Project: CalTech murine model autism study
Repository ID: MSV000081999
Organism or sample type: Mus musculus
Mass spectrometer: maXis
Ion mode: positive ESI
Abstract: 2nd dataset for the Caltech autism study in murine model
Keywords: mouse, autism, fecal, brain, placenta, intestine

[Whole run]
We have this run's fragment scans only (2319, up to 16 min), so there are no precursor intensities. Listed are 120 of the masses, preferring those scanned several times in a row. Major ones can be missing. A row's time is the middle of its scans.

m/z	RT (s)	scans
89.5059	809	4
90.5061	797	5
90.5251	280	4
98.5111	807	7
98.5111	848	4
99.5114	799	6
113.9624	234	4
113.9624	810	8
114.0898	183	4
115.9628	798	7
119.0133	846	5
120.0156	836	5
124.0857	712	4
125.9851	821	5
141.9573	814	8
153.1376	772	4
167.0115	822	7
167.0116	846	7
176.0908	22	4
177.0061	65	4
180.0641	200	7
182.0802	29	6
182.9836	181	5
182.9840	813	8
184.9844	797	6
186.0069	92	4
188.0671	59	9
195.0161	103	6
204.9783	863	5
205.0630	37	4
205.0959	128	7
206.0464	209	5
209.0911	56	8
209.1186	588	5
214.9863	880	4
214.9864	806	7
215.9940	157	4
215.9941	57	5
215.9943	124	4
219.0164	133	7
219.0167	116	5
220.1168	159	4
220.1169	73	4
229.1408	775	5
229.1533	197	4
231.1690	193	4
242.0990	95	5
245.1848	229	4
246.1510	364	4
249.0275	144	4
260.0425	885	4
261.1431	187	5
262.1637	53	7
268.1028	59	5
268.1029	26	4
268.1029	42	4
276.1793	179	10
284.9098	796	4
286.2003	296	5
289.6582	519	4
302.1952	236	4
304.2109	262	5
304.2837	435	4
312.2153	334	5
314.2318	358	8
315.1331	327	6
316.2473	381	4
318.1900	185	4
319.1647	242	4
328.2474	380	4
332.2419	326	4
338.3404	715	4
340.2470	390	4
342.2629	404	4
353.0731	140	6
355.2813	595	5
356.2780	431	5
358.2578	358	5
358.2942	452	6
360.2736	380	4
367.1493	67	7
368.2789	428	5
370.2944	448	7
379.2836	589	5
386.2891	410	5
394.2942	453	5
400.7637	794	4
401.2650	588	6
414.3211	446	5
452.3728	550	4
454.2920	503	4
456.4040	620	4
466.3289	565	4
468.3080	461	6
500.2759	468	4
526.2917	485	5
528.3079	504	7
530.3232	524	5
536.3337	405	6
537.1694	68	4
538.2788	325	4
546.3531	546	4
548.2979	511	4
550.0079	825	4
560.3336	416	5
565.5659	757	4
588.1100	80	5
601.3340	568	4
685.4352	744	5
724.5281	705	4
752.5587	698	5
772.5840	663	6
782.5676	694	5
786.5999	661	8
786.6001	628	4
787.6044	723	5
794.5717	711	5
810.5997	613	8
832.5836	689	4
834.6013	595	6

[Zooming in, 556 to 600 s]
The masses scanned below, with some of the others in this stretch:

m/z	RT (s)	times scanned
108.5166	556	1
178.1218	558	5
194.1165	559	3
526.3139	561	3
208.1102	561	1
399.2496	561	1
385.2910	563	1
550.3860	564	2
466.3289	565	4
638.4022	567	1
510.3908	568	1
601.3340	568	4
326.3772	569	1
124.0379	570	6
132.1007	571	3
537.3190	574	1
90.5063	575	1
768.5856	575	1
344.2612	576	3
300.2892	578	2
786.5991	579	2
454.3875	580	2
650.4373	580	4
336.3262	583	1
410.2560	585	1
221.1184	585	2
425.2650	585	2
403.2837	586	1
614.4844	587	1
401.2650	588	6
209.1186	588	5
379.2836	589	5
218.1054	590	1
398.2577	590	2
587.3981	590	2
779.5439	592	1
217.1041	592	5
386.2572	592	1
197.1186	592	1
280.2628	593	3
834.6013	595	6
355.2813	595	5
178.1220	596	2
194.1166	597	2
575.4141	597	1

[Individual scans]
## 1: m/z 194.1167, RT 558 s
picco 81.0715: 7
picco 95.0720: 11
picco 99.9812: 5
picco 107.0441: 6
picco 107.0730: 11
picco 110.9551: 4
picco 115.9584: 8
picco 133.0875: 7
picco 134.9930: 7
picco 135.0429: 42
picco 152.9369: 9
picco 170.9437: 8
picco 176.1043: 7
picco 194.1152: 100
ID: Ion C11H16NO2+, likely [M+H]+ of C11H15NO2; structure open.
Peak assignments: m/z 194.1152 C11H16NO2+ (precursor) | m/z 135.0429 C8H7O2+ | m/z 107.0730 C7H9N+•

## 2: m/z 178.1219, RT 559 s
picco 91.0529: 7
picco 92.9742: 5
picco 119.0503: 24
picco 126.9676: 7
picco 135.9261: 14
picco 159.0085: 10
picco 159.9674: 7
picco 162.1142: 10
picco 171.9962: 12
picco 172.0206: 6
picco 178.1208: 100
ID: Best ion formula, uncertain: C11H16NO+.

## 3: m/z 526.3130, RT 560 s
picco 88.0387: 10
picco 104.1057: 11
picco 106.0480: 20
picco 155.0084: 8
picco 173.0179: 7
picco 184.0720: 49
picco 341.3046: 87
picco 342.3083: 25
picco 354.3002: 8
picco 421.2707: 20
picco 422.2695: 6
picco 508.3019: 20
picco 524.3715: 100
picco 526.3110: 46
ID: Composition C24H49NO9P+; not identified further.

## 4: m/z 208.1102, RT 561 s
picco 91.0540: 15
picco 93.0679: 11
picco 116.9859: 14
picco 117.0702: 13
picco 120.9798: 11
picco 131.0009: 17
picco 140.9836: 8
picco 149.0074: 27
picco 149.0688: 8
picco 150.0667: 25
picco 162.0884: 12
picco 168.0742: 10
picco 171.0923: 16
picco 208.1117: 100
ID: Low-mass fragments fit 91.0540 C7H7+.

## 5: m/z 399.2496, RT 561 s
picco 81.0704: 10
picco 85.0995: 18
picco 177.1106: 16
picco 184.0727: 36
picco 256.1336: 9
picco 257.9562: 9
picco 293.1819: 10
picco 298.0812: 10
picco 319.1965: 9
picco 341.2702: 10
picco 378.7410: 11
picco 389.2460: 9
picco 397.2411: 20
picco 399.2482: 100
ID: Low-mass fragments fit 85.0995 C6H13+.

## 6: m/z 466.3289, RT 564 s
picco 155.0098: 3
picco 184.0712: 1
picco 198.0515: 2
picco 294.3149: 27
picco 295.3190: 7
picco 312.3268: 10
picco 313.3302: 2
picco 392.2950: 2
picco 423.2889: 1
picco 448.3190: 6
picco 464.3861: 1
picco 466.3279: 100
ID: [M+H]+ of LPE O-18:1, C23H48NO6P; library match, given at the level the spectrum supports. Compound class: ether lysophosphatidylethanolamine.
Peak assignments: m/z 466.3279 C23H49NO6P+ (precursor) | m/z 294.3149 C20H40N+ | m/z 198.0515 C5H13NO5P+ | m/z 155.0098 C3H8O5P+

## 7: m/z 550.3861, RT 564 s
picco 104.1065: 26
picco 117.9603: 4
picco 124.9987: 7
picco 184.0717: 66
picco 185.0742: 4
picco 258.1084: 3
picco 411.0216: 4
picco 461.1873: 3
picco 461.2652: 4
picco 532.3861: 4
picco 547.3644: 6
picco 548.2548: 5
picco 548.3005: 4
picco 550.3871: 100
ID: Lipid: LPC 20:1 (C28H56NO7P, [M+H]+).
Peak assignments: m/z 550.3871 C28H57NO7P+ (precursor) | m/z 258.1084 C8H21NO6P+ | m/z 184.0717 C5H15NO4P+ | m/z 124.9987 C2H6O4P+ | m/z 104.1065 C5H14NO+

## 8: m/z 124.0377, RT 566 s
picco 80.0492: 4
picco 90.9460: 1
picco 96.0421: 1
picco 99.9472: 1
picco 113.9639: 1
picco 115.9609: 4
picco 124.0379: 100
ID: Neutral losses: CO to 96.0421. Low-mass fragments fit 80.0492 C5H6N+.

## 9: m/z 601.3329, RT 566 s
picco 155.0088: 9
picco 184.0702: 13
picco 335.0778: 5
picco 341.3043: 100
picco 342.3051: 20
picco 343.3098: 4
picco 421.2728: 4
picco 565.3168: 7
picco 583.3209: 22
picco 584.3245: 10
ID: Lipid LPI 18:0 (C27H53O12P, [M+H]+); chains and positions are not fixed.
Peak assignments: m/z 583.3209 C27H52O11P+ | m/z 341.3043 C21H41O3+ | m/z 155.0088 C3H8O5P+

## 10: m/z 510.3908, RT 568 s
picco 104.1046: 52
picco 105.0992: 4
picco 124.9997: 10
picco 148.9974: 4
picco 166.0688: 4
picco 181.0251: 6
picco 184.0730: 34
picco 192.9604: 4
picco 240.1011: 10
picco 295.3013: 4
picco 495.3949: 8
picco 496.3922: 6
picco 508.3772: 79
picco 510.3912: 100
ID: Best ion formula, uncertain: C26H57NO6P+. A better scan would help confirm this.

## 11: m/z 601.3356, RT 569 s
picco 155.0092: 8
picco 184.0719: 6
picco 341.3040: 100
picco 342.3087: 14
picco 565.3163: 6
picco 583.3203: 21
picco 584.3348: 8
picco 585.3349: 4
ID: Lipid LPI 18:0 (C27H53O12P, [M+H]+); chains and positions are not fixed.
Peak assignments: m/z 583.3203 C27H52O11P+ | m/z 341.3040 C21H41O3+ | m/z 155.0092 C3H8O5P+

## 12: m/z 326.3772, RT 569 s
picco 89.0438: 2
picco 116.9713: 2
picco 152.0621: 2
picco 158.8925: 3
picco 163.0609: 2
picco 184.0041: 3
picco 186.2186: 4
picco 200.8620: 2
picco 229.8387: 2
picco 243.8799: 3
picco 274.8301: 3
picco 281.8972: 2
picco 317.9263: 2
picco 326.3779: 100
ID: Composition C22H48N+; not identified further.

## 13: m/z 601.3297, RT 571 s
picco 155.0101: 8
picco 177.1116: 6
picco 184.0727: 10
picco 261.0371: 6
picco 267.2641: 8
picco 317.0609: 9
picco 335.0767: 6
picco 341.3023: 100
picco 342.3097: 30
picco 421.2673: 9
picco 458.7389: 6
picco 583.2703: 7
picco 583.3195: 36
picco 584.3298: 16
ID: Probably LPI 18:0, C27H53O12P, as [M+H]+.
Peak assignments: m/z 583.3195 C27H52O11P+ | m/z 421.2673 C21H42O6P+ | m/z 341.3023 C21H41O3+ | m/z 261.0371 C13H9O6+ | m/z 177.1116 C8H17O4+ | m/z 155.0101 C3H8O5P+

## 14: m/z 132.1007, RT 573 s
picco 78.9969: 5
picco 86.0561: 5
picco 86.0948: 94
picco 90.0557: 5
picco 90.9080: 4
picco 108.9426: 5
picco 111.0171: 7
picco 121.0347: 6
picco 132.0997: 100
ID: Ion C6H14NO2+, likely [M+H]+ of C6H13NO2; structure open. A better scan would help confirm this.
Peak assignments: m/z 132.0997 C6H14NO2+ (precursor) | m/z 86.0948 C5H12N+
Possible structures for C6H13NO2 [M+H]+ (probability): 17% Isoleucine, CCC(C)C(N)C(=O)O | 4% Leucine, CC(C)CC(N)C(=O)O | 3% 3-aminopentan-3-yl formate, CCC(N)(CC)OC=O | 76% not listed

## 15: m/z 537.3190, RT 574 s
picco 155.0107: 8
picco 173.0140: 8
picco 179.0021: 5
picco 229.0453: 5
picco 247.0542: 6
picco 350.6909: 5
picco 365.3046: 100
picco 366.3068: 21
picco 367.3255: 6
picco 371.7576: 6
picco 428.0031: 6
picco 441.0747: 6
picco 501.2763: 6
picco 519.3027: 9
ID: Best ion formula, uncertain: C26H50O9P+. A better scan would help confirm this.

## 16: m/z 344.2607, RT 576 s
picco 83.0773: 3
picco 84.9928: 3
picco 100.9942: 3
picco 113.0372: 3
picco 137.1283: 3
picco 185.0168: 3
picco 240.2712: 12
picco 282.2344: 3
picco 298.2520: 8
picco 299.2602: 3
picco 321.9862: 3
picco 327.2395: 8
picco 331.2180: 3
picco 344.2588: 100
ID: Best ion formula, uncertain: C19H38NO2S+. A better scan would help confirm this.

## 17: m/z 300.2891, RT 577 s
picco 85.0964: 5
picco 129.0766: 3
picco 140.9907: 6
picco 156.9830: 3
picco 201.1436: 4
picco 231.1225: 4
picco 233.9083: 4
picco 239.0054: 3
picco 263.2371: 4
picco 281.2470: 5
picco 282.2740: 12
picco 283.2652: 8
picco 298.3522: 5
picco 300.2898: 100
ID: Not annotated.

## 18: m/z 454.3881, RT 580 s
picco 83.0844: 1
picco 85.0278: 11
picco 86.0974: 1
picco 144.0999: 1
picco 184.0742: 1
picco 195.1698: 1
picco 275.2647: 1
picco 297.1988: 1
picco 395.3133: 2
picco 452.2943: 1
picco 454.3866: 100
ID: Fragments are those of a acylcarnitine. Mass fits CAR 20:1, C27H51NO4, as [M+H]+. The chain is known only by its carbons and double bonds.
Peak assignments: m/z 454.3866 C27H52NO4+ (precursor) | m/z 395.3133 C24H43O4+ | m/z 144.0999 C7H14NO2+ | m/z 85.0278 C4H5O2+ | m/z 83.0844 C6H11+

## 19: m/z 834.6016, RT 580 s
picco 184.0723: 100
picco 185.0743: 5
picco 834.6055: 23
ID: Lipid: PC 40:6 (C48H84NO8P, [M+H]+). Only the total of carbons and double bonds is known.
Peak assignments: m/z 184.0723 C5H15NO4P+

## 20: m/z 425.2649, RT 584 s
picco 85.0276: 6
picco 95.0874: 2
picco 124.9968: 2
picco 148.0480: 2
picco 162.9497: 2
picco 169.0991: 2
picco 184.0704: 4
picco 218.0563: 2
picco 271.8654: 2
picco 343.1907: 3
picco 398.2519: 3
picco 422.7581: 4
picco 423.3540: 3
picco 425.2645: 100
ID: Neutral losses: HCN to 398.2519. Low-mass fragments fit 169.0991 C13H13+, 85.0276 C4H5O2+.

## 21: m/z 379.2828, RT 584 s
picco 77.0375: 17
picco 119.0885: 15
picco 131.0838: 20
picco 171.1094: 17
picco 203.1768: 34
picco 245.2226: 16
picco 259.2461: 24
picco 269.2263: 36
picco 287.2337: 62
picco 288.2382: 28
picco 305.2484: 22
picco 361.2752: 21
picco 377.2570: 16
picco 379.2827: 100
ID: Composition C23H39O4+; not identified further.

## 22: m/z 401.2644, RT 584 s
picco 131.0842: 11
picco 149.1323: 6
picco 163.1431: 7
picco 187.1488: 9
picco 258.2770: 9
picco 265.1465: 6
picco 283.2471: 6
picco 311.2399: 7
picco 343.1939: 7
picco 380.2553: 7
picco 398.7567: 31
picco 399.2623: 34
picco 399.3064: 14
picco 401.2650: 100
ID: Best ion formula, uncertain: C23H38NaO4+. Another ion of the same compound would help confirm this.

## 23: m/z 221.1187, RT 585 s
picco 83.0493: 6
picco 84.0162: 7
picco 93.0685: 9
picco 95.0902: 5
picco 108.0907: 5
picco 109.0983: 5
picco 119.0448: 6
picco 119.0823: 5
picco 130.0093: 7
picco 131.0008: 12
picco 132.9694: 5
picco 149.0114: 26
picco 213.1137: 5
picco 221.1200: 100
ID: Low-mass fragments fit 83.0493 C5H7O+.

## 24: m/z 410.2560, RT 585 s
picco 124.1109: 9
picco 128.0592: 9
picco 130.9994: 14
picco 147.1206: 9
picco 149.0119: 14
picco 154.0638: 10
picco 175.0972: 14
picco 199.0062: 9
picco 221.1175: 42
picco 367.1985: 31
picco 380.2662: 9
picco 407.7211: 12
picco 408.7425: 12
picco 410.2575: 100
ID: Low-mass fragments fit 124.1109 C8H14N+.

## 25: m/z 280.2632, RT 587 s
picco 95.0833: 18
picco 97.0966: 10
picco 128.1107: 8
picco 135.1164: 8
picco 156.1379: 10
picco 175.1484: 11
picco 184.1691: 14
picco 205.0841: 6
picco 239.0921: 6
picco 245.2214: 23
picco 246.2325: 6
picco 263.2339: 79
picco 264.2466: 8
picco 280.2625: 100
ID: Tentatively the lipid FA 18:2 amide (C18H33NO, [M+H]+).
Peak assignments: m/z 280.2625 C18H34NO+ (precursor) | m/z 263.2339 C18H31O+ | m/z 184.1691 C11H22NO+ | m/z 156.1379 C9H18NO+ | m/z 135.1164 C10H15+

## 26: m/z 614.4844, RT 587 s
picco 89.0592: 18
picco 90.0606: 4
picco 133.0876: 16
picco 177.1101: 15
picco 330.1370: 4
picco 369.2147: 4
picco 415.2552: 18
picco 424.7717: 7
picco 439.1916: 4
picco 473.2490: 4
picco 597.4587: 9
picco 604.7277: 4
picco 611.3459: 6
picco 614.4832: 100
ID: Best ion formula, uncertain: C31H68NO10+.

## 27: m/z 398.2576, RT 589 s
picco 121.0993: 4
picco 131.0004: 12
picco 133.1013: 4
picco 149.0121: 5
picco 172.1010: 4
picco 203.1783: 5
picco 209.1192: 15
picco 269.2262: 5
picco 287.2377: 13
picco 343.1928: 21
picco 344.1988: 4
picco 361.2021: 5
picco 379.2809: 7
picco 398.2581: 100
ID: No confident match or formula.

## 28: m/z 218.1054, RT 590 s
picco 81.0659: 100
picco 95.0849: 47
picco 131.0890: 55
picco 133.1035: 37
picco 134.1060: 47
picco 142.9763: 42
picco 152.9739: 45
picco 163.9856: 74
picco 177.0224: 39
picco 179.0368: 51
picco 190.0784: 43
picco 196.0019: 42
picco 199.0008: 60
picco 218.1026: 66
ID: Low-mass fragments fit 95.0849 C7H11+.

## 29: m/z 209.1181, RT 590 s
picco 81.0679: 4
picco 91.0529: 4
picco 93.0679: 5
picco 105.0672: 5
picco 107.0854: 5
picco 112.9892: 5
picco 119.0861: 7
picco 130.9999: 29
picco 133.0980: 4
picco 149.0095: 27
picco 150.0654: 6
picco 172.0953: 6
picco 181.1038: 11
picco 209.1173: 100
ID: Low-mass fragments fit 107.0854 C8H11+.

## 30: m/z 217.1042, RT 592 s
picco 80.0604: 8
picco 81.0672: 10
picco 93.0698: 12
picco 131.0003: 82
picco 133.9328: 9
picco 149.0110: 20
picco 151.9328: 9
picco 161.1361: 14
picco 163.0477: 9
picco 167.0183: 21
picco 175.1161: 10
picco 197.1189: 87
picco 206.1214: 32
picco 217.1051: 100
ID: Low-mass fragments fit 93.0698 C7H9+.

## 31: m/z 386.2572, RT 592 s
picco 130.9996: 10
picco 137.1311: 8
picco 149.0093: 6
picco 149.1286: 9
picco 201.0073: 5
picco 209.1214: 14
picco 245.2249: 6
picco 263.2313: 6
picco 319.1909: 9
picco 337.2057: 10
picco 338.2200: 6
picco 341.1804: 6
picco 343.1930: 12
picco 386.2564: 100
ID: Low-mass fragments fit 137.1311 C10H17+.

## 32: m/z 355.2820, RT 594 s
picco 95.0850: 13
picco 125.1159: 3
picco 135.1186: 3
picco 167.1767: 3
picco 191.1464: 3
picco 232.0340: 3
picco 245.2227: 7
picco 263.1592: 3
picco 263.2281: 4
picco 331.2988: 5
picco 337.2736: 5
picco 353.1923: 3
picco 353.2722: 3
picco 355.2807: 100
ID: Best ion formula, uncertain: C21H39O4+.

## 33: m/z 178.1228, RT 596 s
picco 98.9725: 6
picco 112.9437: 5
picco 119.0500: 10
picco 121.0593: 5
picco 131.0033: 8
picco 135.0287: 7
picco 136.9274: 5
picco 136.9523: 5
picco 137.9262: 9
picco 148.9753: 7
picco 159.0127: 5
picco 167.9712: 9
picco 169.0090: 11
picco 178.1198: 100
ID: Best ion formula, uncertain: C11H16NO+. A better scan would help confirm this.

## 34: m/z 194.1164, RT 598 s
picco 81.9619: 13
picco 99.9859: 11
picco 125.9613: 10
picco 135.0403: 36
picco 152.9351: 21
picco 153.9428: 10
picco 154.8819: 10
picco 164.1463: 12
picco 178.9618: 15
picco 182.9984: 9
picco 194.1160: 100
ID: Best ion formula, uncertain: C11H16NO2+. A better scan would help confirm this. Some main peaks are unassigned, so the spectrum may be mixed.

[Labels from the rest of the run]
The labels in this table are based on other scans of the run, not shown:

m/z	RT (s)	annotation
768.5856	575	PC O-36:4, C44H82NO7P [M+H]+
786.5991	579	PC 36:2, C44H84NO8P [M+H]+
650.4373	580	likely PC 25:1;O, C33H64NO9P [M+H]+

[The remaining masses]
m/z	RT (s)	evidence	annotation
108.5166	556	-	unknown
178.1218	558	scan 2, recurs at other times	tentatively C11H16NO+ (perhaps background, or a peak's tail)
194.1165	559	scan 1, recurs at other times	probably C11H15NO2 [M+H]+ (perhaps background, or a peak's tail)
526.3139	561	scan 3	probably C24H49NO9P+
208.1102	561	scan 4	unknown
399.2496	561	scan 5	unknown
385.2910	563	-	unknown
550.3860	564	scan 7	LPC 20:1, C28H56NO7P [M+H]+
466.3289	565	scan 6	putatively LPE O-18:1, C23H48NO6P [M+H]+
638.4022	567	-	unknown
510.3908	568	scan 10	tentatively C26H57NO6P+
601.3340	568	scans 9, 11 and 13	LPI 18:0, C27H53O12P [M+H]+
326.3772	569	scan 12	probably C22H48N+
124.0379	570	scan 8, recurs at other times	unknown (perhaps background, or a peak's tail)
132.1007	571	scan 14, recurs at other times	probably C6H13NO2 [M+H]+ (perhaps background, or a peak's tail)
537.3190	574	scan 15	tentatively C26H50O9P+
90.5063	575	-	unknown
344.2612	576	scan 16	tentatively C19H38NO2S+
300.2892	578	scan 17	unknown
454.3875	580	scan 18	CAR 20:1, C27H51NO4 [M+H]+
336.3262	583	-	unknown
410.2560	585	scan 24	unknown
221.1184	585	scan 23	unknown
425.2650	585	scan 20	unknown
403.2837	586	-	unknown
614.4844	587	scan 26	tentatively C31H68NO10+
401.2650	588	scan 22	tentatively C23H38NaO4+
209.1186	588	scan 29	unknown
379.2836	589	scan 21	probably C23H39O4+
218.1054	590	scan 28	unknown
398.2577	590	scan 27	unknown
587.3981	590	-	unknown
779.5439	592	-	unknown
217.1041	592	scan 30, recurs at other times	unknown (perhaps background, or a peak's tail)
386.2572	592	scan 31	unknown
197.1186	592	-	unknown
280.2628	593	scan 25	tentatively FA 18:2 amide, C18H33NO [M+H]+
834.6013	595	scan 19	PC 40:6, C48H84NO8P [M+H]+
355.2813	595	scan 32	tentatively C21H39O4+
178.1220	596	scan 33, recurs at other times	tentatively C11H16NO+ (perhaps background, or a peak's tail)
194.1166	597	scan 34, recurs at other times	tentatively C11H16NO2+ (the spectrum may be mixed) (perhaps background, or a peak's tail)
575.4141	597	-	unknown